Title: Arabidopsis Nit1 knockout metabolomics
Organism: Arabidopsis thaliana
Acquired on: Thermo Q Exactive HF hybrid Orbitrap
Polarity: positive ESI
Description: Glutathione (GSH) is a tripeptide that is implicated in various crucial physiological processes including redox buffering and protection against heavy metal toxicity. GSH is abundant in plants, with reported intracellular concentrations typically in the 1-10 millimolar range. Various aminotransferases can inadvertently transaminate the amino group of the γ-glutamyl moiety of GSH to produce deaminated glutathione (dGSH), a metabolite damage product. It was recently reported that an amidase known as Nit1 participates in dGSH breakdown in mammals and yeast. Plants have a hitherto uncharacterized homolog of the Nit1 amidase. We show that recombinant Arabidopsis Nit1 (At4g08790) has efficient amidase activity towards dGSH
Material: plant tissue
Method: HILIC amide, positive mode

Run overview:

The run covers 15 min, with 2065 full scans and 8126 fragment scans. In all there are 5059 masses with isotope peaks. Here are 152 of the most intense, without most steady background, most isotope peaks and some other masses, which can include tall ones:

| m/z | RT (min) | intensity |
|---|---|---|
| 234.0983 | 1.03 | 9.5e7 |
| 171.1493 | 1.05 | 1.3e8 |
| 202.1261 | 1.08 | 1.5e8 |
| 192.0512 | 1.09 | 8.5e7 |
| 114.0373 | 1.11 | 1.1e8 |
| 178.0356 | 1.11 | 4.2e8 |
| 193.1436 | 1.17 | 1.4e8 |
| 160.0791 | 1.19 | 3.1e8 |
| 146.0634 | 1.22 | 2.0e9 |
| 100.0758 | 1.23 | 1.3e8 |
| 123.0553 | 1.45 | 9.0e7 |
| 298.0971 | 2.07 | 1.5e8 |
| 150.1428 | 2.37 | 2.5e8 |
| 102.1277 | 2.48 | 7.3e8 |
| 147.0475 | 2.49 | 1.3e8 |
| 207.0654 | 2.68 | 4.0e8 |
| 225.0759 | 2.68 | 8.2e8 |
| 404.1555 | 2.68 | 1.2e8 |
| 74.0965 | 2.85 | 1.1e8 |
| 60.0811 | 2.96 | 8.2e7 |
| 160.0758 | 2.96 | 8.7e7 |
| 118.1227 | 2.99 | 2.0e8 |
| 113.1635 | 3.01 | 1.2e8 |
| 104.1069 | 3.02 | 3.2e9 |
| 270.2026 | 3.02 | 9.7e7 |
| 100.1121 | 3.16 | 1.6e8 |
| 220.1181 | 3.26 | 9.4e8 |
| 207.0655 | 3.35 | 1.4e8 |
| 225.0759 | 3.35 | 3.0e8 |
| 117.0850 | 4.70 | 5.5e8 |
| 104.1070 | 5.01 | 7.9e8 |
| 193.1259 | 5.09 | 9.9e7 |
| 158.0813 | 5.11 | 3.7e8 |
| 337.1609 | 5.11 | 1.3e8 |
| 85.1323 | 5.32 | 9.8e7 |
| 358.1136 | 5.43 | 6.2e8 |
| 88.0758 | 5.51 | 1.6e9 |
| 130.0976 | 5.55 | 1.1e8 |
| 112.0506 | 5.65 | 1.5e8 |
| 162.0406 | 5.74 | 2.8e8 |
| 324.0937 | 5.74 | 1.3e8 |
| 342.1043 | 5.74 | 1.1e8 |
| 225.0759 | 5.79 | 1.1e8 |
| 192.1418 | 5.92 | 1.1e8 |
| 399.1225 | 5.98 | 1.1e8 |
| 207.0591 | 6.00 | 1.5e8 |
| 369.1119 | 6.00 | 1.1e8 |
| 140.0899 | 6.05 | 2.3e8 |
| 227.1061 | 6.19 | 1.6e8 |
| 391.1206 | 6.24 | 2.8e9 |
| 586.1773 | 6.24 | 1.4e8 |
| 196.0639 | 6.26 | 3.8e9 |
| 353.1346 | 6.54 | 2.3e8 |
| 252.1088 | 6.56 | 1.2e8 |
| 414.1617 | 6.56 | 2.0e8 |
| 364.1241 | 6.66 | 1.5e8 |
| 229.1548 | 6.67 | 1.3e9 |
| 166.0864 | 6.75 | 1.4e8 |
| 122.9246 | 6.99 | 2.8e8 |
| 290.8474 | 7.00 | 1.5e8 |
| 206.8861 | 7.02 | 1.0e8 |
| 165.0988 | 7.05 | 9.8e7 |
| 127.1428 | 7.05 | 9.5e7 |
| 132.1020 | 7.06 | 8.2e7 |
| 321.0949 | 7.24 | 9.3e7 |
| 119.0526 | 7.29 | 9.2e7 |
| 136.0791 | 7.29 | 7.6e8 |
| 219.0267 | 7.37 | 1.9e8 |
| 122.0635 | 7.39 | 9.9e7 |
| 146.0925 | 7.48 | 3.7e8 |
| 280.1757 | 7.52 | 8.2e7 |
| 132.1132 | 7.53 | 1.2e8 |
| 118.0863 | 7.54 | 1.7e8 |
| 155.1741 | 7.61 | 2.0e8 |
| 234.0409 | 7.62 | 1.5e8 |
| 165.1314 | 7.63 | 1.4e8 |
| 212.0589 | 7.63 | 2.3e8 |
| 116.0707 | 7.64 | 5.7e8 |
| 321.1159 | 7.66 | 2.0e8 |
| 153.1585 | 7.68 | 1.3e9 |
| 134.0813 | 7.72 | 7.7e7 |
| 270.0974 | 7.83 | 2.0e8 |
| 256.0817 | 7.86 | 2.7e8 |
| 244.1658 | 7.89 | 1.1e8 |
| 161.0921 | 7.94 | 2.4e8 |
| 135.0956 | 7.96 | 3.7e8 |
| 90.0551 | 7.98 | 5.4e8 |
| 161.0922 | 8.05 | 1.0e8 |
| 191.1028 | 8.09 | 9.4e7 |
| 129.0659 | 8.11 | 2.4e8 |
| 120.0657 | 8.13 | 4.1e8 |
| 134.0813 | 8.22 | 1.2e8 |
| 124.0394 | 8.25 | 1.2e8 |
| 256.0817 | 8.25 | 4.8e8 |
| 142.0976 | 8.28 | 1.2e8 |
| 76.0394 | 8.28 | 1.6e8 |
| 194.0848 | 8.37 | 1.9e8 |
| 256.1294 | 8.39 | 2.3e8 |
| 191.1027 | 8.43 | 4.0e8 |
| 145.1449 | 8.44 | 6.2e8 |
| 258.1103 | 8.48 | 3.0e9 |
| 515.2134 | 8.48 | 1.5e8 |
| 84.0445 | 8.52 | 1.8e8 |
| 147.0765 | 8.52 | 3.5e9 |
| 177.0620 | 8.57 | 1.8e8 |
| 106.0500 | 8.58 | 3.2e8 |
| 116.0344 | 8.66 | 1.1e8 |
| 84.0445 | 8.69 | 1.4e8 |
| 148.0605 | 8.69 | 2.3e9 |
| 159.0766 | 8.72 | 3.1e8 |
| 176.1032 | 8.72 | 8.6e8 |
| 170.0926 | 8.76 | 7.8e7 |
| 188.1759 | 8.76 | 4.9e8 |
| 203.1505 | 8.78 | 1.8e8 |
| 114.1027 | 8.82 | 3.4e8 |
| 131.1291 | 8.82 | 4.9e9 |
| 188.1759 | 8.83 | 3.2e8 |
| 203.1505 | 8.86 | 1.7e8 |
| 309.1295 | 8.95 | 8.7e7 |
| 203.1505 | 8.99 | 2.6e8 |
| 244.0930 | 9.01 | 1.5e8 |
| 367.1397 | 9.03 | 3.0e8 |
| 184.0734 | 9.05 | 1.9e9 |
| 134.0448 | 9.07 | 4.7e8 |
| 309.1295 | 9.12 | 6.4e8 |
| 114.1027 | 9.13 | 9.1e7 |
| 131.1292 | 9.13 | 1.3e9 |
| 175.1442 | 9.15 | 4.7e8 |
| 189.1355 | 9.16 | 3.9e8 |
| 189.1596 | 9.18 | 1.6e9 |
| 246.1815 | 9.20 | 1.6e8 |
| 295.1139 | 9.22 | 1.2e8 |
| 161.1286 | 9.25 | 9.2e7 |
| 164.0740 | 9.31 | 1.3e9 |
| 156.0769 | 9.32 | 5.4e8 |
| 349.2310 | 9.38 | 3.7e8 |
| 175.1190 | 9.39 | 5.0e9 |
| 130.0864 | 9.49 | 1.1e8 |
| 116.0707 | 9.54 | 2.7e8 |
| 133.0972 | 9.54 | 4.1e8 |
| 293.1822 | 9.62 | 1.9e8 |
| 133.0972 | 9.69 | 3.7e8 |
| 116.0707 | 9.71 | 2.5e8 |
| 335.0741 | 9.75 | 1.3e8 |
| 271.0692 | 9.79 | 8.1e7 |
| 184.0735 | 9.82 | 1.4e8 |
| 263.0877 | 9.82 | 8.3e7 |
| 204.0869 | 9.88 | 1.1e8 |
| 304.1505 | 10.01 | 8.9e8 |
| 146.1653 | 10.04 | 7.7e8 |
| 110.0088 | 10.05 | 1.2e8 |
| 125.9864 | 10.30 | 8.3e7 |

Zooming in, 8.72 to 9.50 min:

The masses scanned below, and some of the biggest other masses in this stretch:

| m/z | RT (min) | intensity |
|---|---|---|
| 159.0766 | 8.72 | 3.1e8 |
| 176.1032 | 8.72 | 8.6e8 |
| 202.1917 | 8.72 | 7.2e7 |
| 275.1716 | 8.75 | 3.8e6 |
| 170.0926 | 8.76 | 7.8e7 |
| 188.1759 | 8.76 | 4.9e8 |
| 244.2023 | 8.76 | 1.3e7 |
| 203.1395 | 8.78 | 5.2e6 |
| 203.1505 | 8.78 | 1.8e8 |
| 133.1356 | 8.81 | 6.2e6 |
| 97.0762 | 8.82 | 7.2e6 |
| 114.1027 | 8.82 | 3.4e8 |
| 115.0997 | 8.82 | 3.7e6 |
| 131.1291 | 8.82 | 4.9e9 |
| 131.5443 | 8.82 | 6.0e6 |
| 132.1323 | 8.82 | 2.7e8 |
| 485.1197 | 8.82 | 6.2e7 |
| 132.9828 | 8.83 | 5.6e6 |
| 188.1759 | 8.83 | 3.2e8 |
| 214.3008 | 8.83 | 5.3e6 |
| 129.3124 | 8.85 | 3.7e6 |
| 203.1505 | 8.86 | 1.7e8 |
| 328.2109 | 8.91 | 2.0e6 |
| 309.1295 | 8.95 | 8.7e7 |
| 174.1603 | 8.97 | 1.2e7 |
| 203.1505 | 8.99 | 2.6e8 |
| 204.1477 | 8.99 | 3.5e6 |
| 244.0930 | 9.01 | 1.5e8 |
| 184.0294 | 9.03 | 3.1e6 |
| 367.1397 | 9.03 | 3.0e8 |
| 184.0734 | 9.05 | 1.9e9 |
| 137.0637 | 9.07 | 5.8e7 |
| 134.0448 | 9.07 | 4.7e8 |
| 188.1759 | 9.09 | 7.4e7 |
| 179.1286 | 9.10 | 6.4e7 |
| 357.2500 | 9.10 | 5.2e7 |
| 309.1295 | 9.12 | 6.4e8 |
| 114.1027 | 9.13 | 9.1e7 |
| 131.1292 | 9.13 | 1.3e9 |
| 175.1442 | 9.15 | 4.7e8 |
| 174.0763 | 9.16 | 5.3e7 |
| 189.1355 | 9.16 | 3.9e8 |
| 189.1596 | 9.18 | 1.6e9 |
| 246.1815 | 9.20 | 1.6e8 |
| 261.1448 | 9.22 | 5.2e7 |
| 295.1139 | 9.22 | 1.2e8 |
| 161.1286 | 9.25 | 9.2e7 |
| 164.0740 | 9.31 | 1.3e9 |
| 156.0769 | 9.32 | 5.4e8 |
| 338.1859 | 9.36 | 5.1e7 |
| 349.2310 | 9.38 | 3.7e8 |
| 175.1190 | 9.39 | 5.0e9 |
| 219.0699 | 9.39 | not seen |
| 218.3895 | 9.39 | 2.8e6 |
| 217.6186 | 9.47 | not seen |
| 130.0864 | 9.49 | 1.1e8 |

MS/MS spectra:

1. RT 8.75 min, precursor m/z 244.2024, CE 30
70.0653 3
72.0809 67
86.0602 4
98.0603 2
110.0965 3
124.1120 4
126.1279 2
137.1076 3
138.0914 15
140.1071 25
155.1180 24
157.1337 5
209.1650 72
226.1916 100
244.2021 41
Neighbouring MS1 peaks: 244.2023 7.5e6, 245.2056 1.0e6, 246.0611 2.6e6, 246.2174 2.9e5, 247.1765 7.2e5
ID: Likely formula C12H25N3O2 ([M+H]+, ion C12H26N3O2+).

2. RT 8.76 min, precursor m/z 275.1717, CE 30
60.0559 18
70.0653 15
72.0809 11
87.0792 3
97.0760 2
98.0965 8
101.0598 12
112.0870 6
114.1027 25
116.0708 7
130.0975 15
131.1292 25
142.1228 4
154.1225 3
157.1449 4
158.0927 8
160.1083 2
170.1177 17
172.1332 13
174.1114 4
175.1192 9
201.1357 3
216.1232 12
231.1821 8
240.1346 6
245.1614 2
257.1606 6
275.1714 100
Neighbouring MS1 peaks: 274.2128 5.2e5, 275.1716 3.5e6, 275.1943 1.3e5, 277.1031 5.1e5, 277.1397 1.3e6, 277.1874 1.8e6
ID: Neutral losses: H2O to 257.1606, H2O + NH3 to 240.1346, CO2 to 231.1821. Tentatively CC(C)C(NC(CCCNC(=N)N)C(=O)O)C(=O)O or a related isomer (C11H22N4O4, [M+H]+). Class: Carboxylic acids and derivatives.
Chance of each structure for C11H22N4O4 [M+H]+:
  CC(C)C(NC(CCCNC(=N)N)C(=O)O)C(=O)O 0.32
  something else 0.68

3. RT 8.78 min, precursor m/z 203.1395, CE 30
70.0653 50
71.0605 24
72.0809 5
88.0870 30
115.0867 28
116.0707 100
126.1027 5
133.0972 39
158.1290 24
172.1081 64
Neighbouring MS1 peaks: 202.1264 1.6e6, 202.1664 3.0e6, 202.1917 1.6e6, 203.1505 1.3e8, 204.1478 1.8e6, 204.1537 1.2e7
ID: Likely formula C9H18N2O3 ([M+H]+, ion C9H19N2O3+). Class: Carboxylic acids and derivatives.

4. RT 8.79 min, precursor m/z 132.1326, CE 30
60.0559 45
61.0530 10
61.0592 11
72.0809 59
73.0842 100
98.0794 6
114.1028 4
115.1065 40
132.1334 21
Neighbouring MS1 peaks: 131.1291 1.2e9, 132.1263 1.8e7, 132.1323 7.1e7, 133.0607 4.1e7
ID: Neutral losses: NH3 to 115.1065. Ion formula C5H15N4+; adduct and structure open. What was isolated is the M+1 isotope of that ion.

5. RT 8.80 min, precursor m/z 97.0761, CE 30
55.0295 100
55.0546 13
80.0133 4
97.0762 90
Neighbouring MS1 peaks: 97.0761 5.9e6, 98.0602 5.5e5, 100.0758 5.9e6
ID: Neutral losses: C3H6 to 55.0295. [M+H]+ of C5H8N2; best candidate, uncertain: Pyrrolidine-1-carbonitrile, N#CN1CCCC1.
Chance of each structure for C5H8N2 [M+H]+:
  Pyrrolidine-1-carbonitrile, N#CN1CCCC1 0.56
  3-methylazetidine-1-carbonitrile, CC1CN(C#N)C1 0.12
  something else 0.32

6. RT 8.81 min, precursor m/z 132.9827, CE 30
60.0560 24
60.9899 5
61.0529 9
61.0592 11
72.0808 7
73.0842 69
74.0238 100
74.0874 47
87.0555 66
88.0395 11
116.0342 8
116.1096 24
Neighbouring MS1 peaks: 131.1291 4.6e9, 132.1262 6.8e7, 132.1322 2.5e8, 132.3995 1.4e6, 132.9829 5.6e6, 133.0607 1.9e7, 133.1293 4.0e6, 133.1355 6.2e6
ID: No confident formula. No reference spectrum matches. The spectrum may be mixed.

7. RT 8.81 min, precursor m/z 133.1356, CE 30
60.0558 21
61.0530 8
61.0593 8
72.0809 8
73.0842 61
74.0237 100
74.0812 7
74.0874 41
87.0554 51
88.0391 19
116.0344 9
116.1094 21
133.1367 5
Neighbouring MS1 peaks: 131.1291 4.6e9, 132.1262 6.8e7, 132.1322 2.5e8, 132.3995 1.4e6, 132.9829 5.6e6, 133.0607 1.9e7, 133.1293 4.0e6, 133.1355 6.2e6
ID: Small ions: 72.0809 C4H10N+. No confident formula. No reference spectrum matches. The spectrum may be mixed.

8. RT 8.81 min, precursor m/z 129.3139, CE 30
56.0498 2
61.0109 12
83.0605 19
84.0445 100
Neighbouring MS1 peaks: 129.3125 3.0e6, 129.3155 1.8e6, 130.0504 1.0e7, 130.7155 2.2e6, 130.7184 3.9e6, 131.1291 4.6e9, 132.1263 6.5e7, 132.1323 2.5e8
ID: No confident formula. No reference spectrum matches. The spectrum may be mixed.

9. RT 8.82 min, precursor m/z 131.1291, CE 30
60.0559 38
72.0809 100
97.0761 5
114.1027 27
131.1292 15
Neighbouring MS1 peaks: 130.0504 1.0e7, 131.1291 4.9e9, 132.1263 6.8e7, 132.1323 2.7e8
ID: Neutral losses: NH3 to 114.1027. [M+H]+ of C5H14N4; best candidate, uncertain: Agmatine, N=C(N)NCCCCN. Class: Organonitrogen compounds.
Chance of each structure for C5H14N4 [M+H]+:
  Agmatine, N=C(N)NCCCCN 0.58
  something else 0.42

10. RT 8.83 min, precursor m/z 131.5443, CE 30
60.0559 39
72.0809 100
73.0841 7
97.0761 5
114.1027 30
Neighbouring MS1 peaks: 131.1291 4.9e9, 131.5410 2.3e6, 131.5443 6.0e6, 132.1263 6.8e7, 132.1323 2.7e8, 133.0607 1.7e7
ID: No confident formula. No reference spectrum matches. The spectrum may be mixed.

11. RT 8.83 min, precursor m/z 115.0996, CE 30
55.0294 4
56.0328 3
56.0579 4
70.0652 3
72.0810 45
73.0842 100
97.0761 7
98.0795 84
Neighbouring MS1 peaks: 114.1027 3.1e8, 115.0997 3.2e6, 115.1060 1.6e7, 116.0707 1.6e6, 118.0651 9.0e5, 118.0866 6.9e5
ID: Small ions: 72.0810 C4H10N+. No confident formula. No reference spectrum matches. The spectrum may be mixed.

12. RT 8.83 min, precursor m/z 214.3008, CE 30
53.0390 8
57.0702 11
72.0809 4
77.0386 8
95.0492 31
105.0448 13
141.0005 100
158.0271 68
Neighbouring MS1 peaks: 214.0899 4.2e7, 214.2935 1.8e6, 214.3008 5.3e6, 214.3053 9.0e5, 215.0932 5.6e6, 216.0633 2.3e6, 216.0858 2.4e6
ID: No confident formula. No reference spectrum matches. The spectrum may be mixed.

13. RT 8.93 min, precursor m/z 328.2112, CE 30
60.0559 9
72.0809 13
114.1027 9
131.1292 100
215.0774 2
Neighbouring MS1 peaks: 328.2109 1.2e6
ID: Small ions: 131.1292 C5H15N4+, 114.1027 C5H12N3+, 72.0809 C4H10N+. No confident formula. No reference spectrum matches.

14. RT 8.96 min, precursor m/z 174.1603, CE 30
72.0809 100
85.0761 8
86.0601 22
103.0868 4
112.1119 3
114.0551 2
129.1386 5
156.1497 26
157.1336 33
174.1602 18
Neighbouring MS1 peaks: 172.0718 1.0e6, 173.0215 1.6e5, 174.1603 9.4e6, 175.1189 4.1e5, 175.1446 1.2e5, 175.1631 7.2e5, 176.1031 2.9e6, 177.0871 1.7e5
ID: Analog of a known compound (CCCC(=O)NCCCCNCCCN); mass difference -42.0470, -C3H6. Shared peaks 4, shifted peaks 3. That gives C8H19N3O ([M+H]+). The formula is firmer than the structure.

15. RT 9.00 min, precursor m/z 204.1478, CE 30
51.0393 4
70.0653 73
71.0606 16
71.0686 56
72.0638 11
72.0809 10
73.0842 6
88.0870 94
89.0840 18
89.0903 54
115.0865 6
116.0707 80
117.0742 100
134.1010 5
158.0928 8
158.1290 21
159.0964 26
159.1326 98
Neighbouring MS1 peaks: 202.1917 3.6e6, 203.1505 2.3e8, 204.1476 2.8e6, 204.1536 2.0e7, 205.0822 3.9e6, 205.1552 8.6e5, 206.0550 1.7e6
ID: Small ions: 158.0928 C6H12N3O2+, 88.0870 C3H10N3+, 72.0809 C4H10N+, 71.0606 C3H7N2+, 70.0653 C4H8N+. No confident formula. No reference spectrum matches. The spectrum may be mixed.

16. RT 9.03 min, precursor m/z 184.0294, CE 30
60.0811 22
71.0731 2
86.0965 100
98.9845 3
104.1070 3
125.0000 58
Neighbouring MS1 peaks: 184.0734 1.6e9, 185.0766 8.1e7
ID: Small ions: 60.0811 C3H10N+. No confident formula. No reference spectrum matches. The spectrum may be mixed.

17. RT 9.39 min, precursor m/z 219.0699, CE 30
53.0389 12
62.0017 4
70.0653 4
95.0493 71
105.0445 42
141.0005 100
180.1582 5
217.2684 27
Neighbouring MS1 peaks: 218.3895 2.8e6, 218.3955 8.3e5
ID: Small ions: 105.0445 C6H5N2+, 95.0493 C6H7O+, 53.0389 C4H5+. No confident formula. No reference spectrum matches.

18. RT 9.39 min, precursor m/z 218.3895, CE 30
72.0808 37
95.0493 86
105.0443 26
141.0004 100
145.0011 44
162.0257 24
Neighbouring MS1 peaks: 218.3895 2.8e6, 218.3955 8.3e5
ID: No confident formula. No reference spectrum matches.

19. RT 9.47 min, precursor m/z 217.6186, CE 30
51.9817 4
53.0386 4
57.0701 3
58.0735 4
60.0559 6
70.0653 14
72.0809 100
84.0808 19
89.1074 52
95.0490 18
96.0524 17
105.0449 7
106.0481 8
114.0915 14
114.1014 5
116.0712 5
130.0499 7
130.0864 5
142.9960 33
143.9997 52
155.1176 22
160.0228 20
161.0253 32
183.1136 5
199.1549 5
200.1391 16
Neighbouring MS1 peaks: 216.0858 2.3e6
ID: No confident formula. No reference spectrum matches.

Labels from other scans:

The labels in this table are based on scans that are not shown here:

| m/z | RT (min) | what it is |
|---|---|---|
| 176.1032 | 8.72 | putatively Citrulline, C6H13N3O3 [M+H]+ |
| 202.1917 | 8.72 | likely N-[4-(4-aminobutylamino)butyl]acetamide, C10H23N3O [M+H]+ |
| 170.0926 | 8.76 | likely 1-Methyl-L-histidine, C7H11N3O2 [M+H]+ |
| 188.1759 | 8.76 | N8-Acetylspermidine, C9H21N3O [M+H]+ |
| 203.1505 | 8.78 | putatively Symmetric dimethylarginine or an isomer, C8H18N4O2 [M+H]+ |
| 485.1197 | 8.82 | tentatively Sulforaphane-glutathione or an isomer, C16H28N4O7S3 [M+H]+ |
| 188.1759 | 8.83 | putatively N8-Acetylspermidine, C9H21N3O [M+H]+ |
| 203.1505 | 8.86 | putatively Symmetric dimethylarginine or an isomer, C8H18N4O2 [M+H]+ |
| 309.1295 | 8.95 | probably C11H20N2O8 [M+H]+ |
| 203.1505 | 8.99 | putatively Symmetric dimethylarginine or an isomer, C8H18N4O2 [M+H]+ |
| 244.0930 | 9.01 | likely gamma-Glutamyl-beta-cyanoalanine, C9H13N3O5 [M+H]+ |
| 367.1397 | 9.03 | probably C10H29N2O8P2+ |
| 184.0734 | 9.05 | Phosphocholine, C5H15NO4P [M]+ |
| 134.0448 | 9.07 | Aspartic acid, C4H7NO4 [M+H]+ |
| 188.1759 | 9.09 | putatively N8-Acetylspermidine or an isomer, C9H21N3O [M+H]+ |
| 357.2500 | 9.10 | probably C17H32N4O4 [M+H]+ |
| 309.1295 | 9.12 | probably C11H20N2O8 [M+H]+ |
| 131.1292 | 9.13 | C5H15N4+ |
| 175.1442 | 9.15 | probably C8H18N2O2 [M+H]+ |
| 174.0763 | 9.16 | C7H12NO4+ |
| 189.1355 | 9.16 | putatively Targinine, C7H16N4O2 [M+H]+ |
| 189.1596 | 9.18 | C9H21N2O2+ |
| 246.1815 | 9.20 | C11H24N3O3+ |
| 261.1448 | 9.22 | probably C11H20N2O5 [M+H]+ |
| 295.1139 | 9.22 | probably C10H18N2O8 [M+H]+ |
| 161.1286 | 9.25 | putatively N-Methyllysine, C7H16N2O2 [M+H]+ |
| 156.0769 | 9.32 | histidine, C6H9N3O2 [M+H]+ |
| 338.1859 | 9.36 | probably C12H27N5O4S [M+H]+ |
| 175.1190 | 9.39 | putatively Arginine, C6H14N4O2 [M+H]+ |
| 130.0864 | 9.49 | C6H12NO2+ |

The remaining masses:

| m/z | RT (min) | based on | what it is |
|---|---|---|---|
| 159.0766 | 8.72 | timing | probably [M+H-NH3]+ of the molecule that gives 176.1032 (putatively Citrulline) |
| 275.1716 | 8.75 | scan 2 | tentatively CC(C)C(NC(CCCNC(=N)N)C(=O)O)C(=O)O or an isomer, C11H22N4O4 [M+H]+ |
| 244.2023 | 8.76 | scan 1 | probably C12H25N3O2 [M+H]+ |
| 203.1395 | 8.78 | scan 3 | probably C9H18N2O3 [M+H]+ |
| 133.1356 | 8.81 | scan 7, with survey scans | probably an isotope peak of 131.1291 |
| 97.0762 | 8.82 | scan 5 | tentatively Pyrrolidine-1-carbonitrile, C5H8N2 [M+H]+ |
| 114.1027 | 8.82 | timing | probably [M+H-NH3]+ of the molecule that gives 131.1291 (tentatively Agmatine) |
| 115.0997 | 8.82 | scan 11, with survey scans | probably an isotope peak of 114.1027 |
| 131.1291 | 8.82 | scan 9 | tentatively Agmatine, C5H14N4 [M+H]+ |
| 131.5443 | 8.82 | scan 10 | unknown |
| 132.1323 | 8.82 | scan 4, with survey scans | probably an isotope peak of 131.1291 |
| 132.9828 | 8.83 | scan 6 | unknown |
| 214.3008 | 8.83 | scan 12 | unknown |
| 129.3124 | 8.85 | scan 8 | unknown |
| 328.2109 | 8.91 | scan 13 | unknown |
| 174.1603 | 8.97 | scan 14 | probably C8H19N3O [M+H]+ |
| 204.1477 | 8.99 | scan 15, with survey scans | probably an isotope peak of 203.1505 |
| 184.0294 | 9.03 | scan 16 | unknown |
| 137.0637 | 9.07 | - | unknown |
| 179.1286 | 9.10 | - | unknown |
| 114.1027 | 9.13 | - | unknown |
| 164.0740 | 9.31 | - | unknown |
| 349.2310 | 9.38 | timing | probably [2M+H]+ of the molecule that gives 175.1190 (putatively Arginine) |
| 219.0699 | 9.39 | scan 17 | unknown |
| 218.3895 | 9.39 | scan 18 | unknown |
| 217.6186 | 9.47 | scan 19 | unknown |

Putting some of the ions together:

- At 8.72 min, 2 masses probably come from one molecule, putatively Citrulline (C6H13N3O3): 176.1032 [M+H]+ and 159.0766 [M+H-NH3]+.
- At 8.82 min, 2 masses probably come from one molecule, tentatively Agmatine (C5H14N4): 131.1291 [M+H]+ and 114.1027 [M+H-NH3]+.
- At 9.39 min, 2 masses probably come from one molecule, putatively Arginine (C6H14N4O2): 175.1190 [M+H]+ and 349.2310 [2M+H]+.